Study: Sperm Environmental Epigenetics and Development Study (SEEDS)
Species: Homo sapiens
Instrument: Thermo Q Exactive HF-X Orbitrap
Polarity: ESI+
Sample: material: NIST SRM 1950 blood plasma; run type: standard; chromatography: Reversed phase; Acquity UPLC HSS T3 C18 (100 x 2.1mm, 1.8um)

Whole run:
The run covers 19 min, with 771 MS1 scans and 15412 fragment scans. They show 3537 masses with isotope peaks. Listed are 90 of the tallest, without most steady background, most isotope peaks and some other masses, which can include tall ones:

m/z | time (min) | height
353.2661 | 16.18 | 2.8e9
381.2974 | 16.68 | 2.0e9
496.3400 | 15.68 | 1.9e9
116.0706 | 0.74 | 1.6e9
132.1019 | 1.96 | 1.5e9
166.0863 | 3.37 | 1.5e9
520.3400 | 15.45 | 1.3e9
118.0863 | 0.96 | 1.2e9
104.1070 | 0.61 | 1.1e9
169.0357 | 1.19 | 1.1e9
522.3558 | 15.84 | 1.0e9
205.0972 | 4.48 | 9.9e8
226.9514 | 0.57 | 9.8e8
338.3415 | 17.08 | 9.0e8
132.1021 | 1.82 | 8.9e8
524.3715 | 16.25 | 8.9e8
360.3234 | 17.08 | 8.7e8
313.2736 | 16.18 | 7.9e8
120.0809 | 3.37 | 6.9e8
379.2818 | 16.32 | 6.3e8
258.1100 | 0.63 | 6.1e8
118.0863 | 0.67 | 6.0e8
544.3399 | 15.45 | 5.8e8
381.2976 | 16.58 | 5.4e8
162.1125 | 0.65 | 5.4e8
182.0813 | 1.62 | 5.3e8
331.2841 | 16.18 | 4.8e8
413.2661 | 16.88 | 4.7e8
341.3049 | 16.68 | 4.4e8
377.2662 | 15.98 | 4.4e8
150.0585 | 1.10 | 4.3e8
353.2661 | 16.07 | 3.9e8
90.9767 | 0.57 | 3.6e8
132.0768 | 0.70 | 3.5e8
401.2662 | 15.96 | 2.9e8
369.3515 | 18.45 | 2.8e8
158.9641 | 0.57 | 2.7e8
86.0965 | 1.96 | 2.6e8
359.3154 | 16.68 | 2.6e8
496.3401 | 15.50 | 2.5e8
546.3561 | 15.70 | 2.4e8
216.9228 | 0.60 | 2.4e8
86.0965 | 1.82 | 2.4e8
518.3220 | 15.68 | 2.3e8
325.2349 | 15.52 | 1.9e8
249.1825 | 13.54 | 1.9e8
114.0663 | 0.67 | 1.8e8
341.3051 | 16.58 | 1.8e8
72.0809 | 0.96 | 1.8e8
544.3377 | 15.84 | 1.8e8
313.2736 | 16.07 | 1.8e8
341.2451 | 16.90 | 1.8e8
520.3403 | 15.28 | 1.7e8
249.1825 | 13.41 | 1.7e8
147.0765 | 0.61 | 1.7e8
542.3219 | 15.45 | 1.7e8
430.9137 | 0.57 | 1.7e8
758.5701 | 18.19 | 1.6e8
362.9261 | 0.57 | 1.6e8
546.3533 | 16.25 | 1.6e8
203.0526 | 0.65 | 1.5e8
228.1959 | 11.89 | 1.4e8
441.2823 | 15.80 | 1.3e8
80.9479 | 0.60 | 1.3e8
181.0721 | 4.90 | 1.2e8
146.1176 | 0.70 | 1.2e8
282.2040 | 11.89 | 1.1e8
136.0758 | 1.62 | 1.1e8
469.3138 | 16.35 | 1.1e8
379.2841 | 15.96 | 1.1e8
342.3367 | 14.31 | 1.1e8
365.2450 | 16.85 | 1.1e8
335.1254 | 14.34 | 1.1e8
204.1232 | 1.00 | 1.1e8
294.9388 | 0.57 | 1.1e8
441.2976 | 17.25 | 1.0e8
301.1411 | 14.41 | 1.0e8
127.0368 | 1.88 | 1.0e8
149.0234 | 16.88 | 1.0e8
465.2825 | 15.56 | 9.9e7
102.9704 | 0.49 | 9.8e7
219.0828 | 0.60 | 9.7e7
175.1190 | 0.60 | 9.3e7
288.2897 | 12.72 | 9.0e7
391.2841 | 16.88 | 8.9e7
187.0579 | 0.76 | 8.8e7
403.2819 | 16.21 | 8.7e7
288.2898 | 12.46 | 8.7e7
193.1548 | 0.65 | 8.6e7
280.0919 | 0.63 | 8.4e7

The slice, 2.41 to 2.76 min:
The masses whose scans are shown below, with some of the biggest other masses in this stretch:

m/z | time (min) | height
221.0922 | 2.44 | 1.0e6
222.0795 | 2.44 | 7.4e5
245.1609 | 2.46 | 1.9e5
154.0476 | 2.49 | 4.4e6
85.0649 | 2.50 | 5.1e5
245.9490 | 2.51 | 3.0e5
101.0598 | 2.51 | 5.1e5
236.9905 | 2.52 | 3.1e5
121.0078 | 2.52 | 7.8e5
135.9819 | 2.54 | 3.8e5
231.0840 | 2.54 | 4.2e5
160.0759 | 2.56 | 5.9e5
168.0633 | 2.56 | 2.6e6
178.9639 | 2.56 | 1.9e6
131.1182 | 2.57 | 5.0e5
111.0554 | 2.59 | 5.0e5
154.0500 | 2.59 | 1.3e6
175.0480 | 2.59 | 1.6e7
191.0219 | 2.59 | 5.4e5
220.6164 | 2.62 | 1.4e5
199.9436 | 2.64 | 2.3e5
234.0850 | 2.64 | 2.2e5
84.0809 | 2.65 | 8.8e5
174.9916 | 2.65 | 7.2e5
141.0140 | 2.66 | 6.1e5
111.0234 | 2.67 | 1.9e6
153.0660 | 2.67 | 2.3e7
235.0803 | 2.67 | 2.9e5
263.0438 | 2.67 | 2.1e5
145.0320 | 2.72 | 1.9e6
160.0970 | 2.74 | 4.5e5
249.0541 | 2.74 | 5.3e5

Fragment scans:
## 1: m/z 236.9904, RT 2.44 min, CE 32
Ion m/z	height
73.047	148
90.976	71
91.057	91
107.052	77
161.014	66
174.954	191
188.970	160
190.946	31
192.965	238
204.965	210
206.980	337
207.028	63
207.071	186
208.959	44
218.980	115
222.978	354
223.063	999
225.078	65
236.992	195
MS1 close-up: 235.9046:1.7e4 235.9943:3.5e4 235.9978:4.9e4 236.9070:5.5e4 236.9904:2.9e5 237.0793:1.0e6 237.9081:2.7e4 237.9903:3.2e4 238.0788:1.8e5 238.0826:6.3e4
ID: Reads as inorganic or metal-containing ion. Confidence 0.80. The spectrum may be mixed.

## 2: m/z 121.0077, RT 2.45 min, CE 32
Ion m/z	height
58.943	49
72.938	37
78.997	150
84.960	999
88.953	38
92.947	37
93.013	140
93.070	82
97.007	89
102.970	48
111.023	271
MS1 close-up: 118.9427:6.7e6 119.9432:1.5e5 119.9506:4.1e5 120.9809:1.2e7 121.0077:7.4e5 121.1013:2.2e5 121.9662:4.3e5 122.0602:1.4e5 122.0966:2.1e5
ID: Reads as calcium adduct ion (CaC4H5N2+). A better scan would help confirm this. Confidence 0.90. The spectrum may be mixed.

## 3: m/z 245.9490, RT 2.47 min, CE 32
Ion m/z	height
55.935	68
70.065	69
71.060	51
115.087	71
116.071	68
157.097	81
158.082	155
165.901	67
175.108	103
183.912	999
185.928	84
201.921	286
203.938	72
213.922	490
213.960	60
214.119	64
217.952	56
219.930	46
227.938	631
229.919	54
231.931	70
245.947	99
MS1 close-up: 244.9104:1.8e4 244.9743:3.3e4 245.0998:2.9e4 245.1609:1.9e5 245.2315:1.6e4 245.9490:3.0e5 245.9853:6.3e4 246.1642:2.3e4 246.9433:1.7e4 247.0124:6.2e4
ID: Reads as inorganic or metal-containing ion. Confidence 0.80.

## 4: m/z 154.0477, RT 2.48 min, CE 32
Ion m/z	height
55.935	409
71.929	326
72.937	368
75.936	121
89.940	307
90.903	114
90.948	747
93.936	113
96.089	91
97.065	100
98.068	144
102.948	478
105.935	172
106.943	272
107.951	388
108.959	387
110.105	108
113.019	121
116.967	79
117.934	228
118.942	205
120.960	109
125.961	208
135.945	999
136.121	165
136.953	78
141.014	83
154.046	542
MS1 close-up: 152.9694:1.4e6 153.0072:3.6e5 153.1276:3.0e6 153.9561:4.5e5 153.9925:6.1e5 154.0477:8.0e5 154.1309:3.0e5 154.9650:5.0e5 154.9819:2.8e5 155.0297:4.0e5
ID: Ion formula C5H9NNaO3+; adduct and structure open. Another ion of the same compound would help confirm this. Much of the strong signal is not assigned to this ion. The spectrum may be mixed.

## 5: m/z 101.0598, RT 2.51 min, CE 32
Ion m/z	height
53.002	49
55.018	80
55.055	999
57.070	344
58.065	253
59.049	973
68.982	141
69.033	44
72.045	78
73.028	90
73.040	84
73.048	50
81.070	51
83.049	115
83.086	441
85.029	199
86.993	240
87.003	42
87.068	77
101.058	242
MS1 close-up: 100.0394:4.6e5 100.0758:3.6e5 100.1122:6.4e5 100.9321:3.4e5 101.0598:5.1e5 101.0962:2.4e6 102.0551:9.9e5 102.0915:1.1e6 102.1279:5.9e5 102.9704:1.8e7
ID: Tentatively Acetylacetone, CC(=O)CC(C)=O (C5H8O2, [M+H]+). Confidence 0.52. The spectrum may be mixed.
Structure candidates for C5H8O2 [M+H]+, most likely first: Acetylacetone, CC(=O)CC(C)=O (0.52); Tiglic acid, CC=C(C)C(=O)O (0.04); 4-pentenoic acid, C=CCCC(=O)O (0.03); 3,3-Dimethylacrylic acid, CC(C)=CC(=O)O (0.03); none of these (0.38)
Annotated peaks: m/z 85.029 C4H5O2+ loss of CH4; m/z 83.049 C5H7O+ loss of H2O; m/z 73.028 C3H5O2+ loss of C2H4; m/z 69.033 C4H5O+ loss of CH4O; m/z 59.049 C3H7O+ loss of C2H2O; m/z 57.070 C4H9+ loss of CO2; m/z 55.055 C4H7+ loss of CH2O2; m/z 55.018 C3H3O+ loss of C2H6O; m/z 53.002 C3HO+

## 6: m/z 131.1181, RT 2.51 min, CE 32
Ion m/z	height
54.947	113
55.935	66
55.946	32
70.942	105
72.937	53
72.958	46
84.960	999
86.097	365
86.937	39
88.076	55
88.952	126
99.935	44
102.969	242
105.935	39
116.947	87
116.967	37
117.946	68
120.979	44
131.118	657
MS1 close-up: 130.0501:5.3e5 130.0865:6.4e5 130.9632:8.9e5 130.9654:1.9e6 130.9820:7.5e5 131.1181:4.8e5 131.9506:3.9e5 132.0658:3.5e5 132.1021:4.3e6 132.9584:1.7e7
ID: Reads as inorganic or metal-containing ion. Confidence 0.80. The spectrum may be mixed.

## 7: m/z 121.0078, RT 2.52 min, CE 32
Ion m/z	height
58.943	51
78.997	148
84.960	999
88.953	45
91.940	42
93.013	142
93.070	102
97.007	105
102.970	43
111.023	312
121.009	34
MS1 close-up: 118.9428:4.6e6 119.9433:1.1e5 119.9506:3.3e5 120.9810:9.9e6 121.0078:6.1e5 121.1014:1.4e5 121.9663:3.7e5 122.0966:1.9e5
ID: Reads as calcium adduct ion (CaC4H5N2+). A better scan would help confirm this. Confidence 0.90. The spectrum may be mixed.

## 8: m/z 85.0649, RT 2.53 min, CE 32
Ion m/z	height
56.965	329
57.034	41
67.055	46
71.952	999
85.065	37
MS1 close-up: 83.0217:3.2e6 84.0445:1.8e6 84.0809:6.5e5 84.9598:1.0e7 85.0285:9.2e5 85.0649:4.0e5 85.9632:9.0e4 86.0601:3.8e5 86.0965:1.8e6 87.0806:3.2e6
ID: Tentative composition C5H9O+. The call may need more than this one scan. The spectrum may be mixed.

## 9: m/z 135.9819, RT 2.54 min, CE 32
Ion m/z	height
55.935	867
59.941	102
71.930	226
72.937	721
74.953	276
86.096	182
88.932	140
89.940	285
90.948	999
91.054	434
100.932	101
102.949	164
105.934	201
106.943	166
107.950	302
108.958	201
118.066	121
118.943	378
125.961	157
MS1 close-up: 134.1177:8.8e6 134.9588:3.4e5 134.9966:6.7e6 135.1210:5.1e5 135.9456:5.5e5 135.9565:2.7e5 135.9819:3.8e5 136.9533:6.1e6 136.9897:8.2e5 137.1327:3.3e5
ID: Reads as inorganic or metal-containing ion. Confidence 0.80. The spectrum may be mixed.

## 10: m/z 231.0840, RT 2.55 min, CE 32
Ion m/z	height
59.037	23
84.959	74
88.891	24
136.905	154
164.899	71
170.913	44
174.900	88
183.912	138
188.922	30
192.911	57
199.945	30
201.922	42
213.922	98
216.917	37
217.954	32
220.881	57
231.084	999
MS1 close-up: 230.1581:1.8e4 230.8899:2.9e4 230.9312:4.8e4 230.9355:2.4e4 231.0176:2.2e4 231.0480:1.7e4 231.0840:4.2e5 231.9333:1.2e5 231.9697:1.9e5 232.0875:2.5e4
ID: Reads as inorganic or metal-containing ion. Confidence 0.80.

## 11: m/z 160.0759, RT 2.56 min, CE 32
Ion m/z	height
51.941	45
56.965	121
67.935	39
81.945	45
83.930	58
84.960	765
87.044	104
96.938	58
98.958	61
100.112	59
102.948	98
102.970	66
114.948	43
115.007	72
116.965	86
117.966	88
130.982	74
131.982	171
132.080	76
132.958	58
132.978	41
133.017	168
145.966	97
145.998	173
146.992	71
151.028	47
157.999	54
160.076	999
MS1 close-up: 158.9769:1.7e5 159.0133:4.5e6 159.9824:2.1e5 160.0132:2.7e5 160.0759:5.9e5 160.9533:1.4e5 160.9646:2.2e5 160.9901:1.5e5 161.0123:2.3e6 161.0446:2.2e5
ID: Tentative composition C10H10NO+. Possibly formed in the source. The spectrum may be mixed.

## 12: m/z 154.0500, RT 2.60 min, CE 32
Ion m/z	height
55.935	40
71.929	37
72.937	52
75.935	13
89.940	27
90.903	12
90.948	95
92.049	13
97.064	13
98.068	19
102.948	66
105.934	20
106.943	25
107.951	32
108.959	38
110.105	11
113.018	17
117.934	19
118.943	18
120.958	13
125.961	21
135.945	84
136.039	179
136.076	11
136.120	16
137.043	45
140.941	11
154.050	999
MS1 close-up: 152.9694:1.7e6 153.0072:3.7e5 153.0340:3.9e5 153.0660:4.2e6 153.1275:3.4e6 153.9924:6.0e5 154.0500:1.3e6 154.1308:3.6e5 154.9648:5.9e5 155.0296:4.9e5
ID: Ion C7H8NO3+, likely [M+H]+ of C7H7NO3; structure open. The spectrum may be mixed.

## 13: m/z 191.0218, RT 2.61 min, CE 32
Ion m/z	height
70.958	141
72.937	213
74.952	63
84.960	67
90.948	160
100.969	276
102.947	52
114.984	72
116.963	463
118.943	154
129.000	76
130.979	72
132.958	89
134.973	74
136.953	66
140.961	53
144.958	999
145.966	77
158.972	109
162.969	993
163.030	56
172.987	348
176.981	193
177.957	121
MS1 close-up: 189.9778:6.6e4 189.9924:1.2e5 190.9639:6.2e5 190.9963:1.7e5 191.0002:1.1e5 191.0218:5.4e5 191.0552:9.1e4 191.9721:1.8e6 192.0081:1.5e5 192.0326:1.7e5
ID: Ion formula C7H8KN2O2+; adduct and structure open. Another ion of the same compound would help confirm this. Much of the strong signal is not assigned to this ion. The spectrum may be mixed.

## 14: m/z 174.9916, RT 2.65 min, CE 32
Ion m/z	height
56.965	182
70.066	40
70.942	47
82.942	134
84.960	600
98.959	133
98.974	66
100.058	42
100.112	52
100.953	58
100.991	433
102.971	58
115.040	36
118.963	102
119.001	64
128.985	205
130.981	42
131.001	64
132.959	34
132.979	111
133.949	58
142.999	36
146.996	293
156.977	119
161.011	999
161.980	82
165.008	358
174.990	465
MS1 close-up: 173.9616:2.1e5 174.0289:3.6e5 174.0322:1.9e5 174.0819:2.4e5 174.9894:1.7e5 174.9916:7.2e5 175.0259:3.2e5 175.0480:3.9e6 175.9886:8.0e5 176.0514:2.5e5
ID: Losses from the precursor: C2H2O3 to 100.991. No confident formula. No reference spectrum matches. The spectrum may be mixed.

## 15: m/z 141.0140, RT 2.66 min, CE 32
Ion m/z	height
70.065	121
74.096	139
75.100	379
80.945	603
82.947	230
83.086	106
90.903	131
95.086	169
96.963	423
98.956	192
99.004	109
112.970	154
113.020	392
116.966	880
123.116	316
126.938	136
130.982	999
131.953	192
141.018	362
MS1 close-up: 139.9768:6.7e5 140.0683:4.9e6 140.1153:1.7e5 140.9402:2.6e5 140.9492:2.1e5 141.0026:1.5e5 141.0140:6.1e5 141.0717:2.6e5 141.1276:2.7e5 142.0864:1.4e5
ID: Reads as inorganic or metal-containing ion. Confidence 0.80. The spectrum may be mixed.

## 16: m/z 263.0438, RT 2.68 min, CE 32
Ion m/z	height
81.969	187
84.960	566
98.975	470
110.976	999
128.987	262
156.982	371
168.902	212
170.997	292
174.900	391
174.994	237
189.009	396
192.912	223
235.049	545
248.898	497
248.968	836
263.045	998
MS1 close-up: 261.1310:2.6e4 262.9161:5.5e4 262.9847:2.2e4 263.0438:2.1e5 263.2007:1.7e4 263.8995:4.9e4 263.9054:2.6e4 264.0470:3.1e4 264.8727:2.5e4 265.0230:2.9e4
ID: Reads as inorganic or metal-containing ion. Confidence 0.65.

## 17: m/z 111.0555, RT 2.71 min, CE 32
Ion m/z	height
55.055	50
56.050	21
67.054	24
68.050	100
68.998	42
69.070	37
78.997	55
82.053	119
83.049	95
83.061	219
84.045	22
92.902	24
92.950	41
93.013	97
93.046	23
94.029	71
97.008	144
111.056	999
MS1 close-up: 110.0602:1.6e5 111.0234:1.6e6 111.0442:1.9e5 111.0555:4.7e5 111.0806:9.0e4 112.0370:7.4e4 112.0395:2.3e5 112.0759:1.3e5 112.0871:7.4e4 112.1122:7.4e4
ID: Ion C5H7N2O+, likely [M+H]+ of C5H6N2O; structure open. Confidence 0.80. The spectrum may be mixed.
Structure candidates for C5H6N2O [M+H]+, most likely first: Imidazole-4-acetaldehyde, O=CCc1c[nH]cn1 (0.25); none of these (0.75)
Annotated peaks: m/z 111.056 precursor; m/z 94.029 C5H4NO+ loss of NH3; m/z 93.046 C5H5N2+ loss of H2O; m/z 84.045 C4H6NO+ loss of HCN; m/z 83.061 C4H7N2+ loss of CO; m/z 68.050 C4H6N+ loss of HNCO; m/z 56.050 C3H6N+ loss of C2HNO; m/z 55.055 C4H7+ loss of CN2O

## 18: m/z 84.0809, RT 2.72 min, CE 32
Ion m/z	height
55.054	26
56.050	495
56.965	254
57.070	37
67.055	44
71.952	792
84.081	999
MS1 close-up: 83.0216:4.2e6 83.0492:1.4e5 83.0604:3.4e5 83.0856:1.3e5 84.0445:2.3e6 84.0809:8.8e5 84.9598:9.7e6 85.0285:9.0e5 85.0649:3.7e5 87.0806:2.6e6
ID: Ion formula C5H10N+; adduct and structure open. The spectrum may be mixed.

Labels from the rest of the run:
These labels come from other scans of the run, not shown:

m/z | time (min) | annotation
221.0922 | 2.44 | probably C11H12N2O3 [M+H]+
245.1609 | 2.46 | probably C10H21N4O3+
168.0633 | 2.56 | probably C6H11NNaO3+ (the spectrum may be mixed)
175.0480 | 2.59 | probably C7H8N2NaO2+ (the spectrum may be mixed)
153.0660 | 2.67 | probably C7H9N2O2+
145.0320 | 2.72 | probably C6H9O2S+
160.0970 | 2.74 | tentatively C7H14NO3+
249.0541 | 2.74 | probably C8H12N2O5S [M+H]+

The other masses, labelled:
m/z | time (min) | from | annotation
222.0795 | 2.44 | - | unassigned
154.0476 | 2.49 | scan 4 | probably C5H9NNaO3+ (the spectrum may be mixed)
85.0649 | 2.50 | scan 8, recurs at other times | tentatively C5H9O+ (the spectrum may be mixed) (perhaps background, or a peak's tail)
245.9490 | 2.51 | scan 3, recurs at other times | probably an inorganic or metal-containing ion (perhaps background, or a peak's tail)
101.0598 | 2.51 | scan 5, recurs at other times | tentatively Acetylacetone, C5H8O2 [M+H]+ (the spectrum may be mixed) (perhaps background, or a peak's tail)
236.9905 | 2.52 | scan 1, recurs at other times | probably an inorganic or metal-containing ion (perhaps background, or a peak's tail)
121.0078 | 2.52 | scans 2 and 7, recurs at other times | probably a calcium adduct ion (perhaps background, or a peak's tail)
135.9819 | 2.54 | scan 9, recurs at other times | probably an inorganic or metal-containing ion (perhaps background, or a peak's tail)
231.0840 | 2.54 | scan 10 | probably an inorganic or metal-containing ion
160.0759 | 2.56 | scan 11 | tentatively C10H10NO+ (the spectrum may be mixed)
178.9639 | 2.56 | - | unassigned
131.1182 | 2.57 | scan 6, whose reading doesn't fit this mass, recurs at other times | unassigned (perhaps background, or a peak's tail)
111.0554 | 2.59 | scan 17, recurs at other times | probably C5H6N2O [M+H]+ (the spectrum may be mixed) (perhaps background, or a peak's tail)
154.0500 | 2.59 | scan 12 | probably C7H7NO3 [M+H]+ (the spectrum may be mixed)
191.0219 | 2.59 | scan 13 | probably C7H8KN2O2+ (the spectrum may be mixed)
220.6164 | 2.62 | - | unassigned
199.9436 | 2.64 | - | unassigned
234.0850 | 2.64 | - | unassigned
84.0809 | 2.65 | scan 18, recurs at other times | probably C5H10N+ (the spectrum may be mixed) (perhaps background, or a peak's tail)
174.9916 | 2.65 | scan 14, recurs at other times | unassigned (perhaps background, or a peak's tail)
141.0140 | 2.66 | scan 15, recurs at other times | probably an inorganic or metal-containing ion (perhaps background, or a peak's tail)
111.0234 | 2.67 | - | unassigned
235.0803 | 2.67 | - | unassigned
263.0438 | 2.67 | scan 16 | probably an inorganic or metal-containing ion